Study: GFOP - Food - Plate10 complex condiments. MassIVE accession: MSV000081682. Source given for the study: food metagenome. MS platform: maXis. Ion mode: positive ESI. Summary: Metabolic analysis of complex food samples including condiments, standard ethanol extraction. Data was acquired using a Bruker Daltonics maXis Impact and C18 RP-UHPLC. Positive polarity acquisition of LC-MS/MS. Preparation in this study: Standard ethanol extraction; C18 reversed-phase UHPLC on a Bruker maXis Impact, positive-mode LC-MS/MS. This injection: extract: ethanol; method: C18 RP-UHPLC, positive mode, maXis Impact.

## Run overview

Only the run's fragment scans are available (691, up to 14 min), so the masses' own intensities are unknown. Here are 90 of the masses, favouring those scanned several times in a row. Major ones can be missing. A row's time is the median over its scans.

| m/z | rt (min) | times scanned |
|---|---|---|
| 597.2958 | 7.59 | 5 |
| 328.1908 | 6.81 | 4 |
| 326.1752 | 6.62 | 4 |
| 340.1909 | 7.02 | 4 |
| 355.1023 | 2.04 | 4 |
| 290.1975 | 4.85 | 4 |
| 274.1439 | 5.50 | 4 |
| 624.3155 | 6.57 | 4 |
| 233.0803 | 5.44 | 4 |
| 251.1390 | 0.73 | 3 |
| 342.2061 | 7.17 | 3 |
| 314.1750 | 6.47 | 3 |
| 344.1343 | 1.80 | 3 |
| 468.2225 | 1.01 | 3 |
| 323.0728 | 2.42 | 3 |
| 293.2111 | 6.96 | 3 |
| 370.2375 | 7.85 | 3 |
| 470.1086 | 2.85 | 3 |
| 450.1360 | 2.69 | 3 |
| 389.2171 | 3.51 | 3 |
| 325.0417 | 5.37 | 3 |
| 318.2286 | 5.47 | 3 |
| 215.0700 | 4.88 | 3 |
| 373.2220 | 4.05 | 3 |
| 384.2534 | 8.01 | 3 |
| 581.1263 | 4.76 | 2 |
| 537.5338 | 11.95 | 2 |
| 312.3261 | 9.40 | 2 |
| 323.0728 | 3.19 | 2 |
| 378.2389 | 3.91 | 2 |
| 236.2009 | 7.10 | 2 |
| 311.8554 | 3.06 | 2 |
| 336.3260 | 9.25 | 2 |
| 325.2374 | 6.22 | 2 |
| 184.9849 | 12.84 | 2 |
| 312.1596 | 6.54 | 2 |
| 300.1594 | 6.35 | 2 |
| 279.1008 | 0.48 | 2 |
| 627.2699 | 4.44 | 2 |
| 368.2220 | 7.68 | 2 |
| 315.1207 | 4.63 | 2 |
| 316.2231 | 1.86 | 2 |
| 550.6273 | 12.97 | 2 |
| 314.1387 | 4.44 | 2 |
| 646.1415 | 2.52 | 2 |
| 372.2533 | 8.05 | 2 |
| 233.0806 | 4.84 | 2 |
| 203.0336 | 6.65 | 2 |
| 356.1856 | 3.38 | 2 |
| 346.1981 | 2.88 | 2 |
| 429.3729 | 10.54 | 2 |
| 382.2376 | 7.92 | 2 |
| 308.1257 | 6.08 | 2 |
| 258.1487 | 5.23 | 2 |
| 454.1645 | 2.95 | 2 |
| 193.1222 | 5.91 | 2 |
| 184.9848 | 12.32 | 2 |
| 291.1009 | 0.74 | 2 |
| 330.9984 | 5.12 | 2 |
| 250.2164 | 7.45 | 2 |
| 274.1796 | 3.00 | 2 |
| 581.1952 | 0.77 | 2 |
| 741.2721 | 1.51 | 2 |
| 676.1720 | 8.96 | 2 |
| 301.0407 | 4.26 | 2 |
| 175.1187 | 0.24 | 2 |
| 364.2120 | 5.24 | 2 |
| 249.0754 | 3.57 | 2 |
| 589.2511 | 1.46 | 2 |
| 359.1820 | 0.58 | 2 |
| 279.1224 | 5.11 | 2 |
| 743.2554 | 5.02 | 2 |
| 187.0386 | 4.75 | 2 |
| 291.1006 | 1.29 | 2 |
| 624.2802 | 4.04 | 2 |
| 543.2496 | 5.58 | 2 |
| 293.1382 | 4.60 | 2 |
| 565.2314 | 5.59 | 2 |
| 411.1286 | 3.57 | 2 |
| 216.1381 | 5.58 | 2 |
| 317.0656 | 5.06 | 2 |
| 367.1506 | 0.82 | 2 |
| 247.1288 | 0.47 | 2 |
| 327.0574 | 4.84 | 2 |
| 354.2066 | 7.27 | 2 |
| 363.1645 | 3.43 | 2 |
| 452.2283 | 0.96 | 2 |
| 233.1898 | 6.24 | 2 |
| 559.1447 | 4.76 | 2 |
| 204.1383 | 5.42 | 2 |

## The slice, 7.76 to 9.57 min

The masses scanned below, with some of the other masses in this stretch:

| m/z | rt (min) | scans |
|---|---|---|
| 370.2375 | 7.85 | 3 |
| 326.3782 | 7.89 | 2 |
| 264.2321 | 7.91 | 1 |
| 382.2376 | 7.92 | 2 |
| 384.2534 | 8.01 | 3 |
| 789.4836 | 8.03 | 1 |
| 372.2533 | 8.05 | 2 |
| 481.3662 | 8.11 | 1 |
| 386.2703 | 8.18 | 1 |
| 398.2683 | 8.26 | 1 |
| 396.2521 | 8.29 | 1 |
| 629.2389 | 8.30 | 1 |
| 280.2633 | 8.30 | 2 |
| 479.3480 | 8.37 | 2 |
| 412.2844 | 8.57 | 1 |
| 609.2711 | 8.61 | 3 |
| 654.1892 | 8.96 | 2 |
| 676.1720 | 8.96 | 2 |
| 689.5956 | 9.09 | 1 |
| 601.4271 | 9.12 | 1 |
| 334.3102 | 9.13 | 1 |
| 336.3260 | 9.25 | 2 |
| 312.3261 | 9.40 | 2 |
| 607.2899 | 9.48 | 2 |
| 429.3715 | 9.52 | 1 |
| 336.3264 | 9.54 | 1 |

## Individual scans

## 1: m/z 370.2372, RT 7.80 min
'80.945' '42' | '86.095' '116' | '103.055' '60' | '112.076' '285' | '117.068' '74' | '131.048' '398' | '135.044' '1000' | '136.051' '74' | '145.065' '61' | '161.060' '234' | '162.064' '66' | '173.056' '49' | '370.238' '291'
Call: [M+H]+ of C23H31NO3; best candidate, uncertain: O=C(C=CCCCCCCC=Cc1ccc2c(c1)OCO2)N1CCCCC1. Likely class: Benzodioxoles.
Possible structures for C23H31NO3 [M+H]+ (probability): O=C(C=CCCCCCCC=Cc1ccc2c(c1)OCO2)N1CCCCC1, p=0.56; something else, p=0.44
Assigned peaks: 103.055: C8H7+; 112.076: C6H10NO+; 131.048: C9H7O+; 135.044: C8H7O2+; 145.065: C10H9O+; 161.060: C10H9O2+; 370.238: C23H32NO3+ (precursor)

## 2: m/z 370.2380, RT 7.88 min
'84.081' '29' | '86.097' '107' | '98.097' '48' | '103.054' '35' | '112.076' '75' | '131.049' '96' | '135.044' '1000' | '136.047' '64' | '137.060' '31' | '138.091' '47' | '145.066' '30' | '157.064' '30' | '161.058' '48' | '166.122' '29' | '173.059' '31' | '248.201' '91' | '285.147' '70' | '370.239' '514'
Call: [M+H]+ of C23H31NO3; best candidate, uncertain: O=C(C=CCCCCCCC=Cc1ccc2c(c1)OCO2)N1CCCCC1.
Possible structures for C23H31NO3 [M+H]+ (probability): O=C(C=CCCCCCCC=Cc1ccc2c(c1)OCO2)N1CCCCC1, p=0.59; something else, p=0.41
Assigned peaks: 86.097: C5H12N+; 98.097: C6H12N+; 112.076: C6H10NO+; 131.049: C9H7O+; 135.044: C8H7O2+; 138.091: C8H12NO+; 161.058: C10H9O2+; 285.147: C18H21O3+ loss of C5H11N; 370.239: C23H32NO3+ (precursor)

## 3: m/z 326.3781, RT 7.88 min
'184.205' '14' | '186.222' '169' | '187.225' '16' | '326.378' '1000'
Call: [M]+ of C22H48N: Didecyl-dimethylammonium, CCCCCCCCCC[N+](C)(C)CCCCCCCCCC, or an isomer much like it. Likely class: Organonitrogen compounds.
Assigned peaks: 184.205: C12H26N+ loss of C10H22; 186.222: C12H28N+ loss of C10H20; 326.378: C22H48N+ (precursor)

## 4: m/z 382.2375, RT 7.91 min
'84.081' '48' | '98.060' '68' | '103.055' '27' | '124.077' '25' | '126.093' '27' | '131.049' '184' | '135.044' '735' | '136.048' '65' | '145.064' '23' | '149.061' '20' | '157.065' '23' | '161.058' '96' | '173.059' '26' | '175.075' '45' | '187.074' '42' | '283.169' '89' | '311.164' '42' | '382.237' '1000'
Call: The ion is C24H32NO3+. Likely class: Benzodioxoles.
Assigned peaks: 84.081: C5H10N+; 98.060: C5H8NO+; 131.049: C9H7O+; 135.044: C8H7O2+; 175.075: C11H11O2+; 187.074: C12H11O2+ loss of C12H21NO; 283.169: C19H23O2+ loss of C5H9NO; 311.164: C20H23O3+ loss of C4H9N; 382.237: C24H32NO3+ (precursor)

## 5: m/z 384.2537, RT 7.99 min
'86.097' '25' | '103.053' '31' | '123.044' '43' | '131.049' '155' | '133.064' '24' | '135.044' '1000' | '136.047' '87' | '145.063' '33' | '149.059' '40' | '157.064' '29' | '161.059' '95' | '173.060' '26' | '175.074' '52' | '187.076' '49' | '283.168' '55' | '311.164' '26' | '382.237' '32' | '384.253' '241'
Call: C24H33NO3, seen as [M+H]+. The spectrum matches guineensine, CC(C)CNC(=O)C=CC=CCCCCCCC=Cc1ccc2c(c1)OCO2 (MSI level 2). Chain isomers are possible.
Assigned peaks: 103.053: C8H7+; 123.044: C7H7O2+; 131.049: C9H7O+; 133.064: C9H9O+; 135.044: C8H7O2+; 149.059: C9H9O2+; 157.064: C11H9O+; 161.059: C10H9O2+; 173.060: C11H9O2+; 187.076: C12H11O2+ loss of C12H23NO; 283.168: C19H23O2+ loss of C5H11NO; 384.253: C24H34NO3+ (precursor)

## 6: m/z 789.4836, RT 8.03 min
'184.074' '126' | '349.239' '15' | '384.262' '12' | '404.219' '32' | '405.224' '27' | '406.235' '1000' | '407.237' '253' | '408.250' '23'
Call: Elutes with scan 5, and the two masses fit one molecule, C24H33NO3, as [M+H]+ there and [2M+Na]+ here. Tentatively guineensine, CC(C)CNC(=O)C=CC=CCCCCCCC=Cc1ccc2c(c1)OCO2 or a related isomer (C24H33NO3, [2M+Na]+). This ion alone may not settle the call.
Assigned peaks: 406.235: C24H33NNaO3+

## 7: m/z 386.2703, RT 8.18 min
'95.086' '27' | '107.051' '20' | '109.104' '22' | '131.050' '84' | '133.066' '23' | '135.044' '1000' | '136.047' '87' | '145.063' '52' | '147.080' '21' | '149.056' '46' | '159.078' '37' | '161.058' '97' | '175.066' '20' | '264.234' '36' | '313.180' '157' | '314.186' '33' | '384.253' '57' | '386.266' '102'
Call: Tentative formulas, best first: C24H36NO3+ 0.19.

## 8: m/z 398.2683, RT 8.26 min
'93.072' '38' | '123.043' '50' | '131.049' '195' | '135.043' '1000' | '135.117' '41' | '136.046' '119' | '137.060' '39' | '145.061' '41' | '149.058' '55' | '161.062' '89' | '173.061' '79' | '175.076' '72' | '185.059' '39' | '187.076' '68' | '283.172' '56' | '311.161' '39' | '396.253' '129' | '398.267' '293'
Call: The ion is C25H36NO3+.
Assigned peaks: 131.049: C9H7O+; 135.043: C8H7O2+; 135.117: C10H15+; 175.076: C11H11O2+; 187.076: C12H11O2+; 398.267: C25H36NO3+ (precursor)

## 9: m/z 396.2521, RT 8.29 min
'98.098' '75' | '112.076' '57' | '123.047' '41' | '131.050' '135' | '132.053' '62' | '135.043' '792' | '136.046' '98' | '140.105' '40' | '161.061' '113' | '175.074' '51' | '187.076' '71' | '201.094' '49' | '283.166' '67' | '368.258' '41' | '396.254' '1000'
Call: Low-mass fragments fit 112.076 C6H10NO+. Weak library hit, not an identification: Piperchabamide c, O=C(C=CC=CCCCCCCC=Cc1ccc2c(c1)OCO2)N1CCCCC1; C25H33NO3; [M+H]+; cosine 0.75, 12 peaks.

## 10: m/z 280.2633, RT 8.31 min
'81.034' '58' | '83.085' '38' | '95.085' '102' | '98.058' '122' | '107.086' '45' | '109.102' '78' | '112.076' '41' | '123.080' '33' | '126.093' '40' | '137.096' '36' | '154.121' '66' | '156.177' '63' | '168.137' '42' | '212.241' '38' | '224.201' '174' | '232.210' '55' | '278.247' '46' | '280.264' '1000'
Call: Probably FA 14:2 amide of isobutylamine, C18H33NO, as [M+H]+.

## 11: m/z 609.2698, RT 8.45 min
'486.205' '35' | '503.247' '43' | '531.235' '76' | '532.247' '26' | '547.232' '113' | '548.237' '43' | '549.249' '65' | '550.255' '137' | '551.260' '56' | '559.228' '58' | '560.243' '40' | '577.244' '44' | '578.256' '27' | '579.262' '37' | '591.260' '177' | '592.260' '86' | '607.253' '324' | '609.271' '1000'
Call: Precursor loses CH4O to 577.244, C2H4O2 to 549.249.

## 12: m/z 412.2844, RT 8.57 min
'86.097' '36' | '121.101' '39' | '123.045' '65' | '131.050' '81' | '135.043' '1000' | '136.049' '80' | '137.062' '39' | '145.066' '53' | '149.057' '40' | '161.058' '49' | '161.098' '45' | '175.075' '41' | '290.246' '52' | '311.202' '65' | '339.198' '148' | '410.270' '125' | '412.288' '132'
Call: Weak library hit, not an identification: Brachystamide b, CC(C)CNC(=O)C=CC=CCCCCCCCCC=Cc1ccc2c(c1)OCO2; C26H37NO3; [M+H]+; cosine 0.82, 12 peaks.

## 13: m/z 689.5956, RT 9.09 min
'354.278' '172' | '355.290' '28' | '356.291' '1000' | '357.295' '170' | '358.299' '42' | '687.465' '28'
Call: Tentatively the lipid FA 18:3 amide of isobutylamine (C22H39NO, [2M+Na]+). This ion alone may not settle the call.
Assigned peaks: 354.278: C24H36NO+; 356.291: C22H39NNaO+

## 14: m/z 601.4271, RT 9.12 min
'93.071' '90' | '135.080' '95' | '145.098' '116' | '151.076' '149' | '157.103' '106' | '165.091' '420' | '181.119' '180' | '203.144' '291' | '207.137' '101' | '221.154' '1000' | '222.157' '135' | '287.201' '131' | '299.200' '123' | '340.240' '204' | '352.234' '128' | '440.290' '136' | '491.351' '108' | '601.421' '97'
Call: Best ion formula, uncertain: C40H57O4+.
Assigned peaks: 135.080: C9H11O+; 165.091: C10H13O2+; 207.137: C13H19O2+; 221.154: C14H21O2+; 299.200: C20H27O2+; 440.290: C28H40O4+•; 491.351: C33H47O3+ loss of C7H10O; 601.421: C40H57O4+ (precursor)

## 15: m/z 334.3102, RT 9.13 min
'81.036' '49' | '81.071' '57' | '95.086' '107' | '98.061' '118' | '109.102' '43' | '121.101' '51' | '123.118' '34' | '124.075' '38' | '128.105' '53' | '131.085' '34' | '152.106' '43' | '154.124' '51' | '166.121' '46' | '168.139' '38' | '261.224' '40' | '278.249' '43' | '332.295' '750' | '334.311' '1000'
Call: Elutes with scan 13, and the two masses fit one molecule, C22H39NO, as [2M+Na]+ there and [M+H]+ here. The ion is then C22H40NO+.

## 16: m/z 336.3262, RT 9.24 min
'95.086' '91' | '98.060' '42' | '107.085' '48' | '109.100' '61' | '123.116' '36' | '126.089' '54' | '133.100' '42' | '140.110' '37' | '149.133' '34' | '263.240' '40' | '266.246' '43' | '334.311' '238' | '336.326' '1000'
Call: Likely formula C22H41NO ([M+H]+, ion C22H42NO+).

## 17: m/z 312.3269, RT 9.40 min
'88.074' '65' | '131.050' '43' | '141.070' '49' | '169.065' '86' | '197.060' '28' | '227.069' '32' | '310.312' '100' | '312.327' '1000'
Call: The ion is C20H42NO+. This scan alone may not settle the call.

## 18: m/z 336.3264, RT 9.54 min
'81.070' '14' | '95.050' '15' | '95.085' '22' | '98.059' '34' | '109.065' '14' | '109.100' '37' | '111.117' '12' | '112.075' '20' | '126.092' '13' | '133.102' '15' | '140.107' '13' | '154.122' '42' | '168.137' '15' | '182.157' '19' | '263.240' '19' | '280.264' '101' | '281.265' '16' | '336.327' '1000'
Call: The ion is C22H42NO+.
Assigned peaks: 81.070: C6H9+; 95.050: C6H7O+; 95.085: C7H11+; 98.059: C5H8NO+; 109.065: C7H9O+; 109.100: C8H13+; 111.117: C8H15+; 112.075: C6H10NO+; 133.102: C10H13+; 140.107: C8H14NO+ loss of C14H28; 154.122: C9H16NO+ loss of C13H26; 336.327: C22H42NO+ (precursor)

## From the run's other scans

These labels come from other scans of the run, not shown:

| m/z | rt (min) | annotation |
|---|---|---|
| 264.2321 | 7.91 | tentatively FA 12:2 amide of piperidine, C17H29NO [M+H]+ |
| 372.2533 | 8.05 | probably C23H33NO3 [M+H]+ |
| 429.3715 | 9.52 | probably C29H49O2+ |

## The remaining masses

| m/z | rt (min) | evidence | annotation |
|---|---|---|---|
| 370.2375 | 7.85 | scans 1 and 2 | tentatively O=C(C=CCCCCCCC=Cc1ccc2c(c1)OCO2)N1CCCCC1, C23H31NO3 [M+H]+ |
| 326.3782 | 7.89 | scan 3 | Didecyl-dimethylammonium or an isomer, C22H48N [M]+, usually a lab contaminant |
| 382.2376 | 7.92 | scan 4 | C24H32NO3+ |
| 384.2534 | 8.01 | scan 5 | putatively guineensine or an isomer, C24H33NO3 [M+H]+ |
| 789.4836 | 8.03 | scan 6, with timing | probably [2M+Na]+ of the molecule that gives 384.2534 (putatively guineensine or an isomer) |
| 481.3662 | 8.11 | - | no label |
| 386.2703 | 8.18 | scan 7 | no label |
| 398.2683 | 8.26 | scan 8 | C25H36NO3+ |
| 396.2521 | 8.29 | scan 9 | no label |
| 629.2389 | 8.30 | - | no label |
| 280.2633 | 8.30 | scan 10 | likely FA 14:2 amide of isobutylamine, C18H33NO [M+H]+ |
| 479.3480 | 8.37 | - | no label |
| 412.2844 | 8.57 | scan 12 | no label |
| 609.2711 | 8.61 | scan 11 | no label |
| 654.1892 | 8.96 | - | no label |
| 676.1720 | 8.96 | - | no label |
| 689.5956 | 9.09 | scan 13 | tentatively FA 18:3 amide of isobutylamine, C22H39NO [2M+Na]+ |
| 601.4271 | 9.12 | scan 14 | tentatively C40H57O4+ |
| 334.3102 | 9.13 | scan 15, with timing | probably [M+H]+ of the molecule that gives 689.5956 (tentatively FA 18:3 amide of isobutylamine) |
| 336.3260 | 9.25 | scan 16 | probably C22H41NO [M+H]+ |
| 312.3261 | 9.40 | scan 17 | probably C20H42NO+ |
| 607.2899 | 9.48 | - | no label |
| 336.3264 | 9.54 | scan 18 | C22H42NO+ |

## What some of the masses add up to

- At 8.01 min, 2 masses probably come from one molecule, putatively guineensine or an isomer (C24H33NO3): 384.2534 [M+H]+ and 789.4836 [2M+Na]+.
- At 9.09 min, 2 masses probably come from one molecule, tentatively FA 18:3 amide of isobutylamine (C22H39NO): 689.5956 [2M+Na]+ and 334.3102 [M+H]+.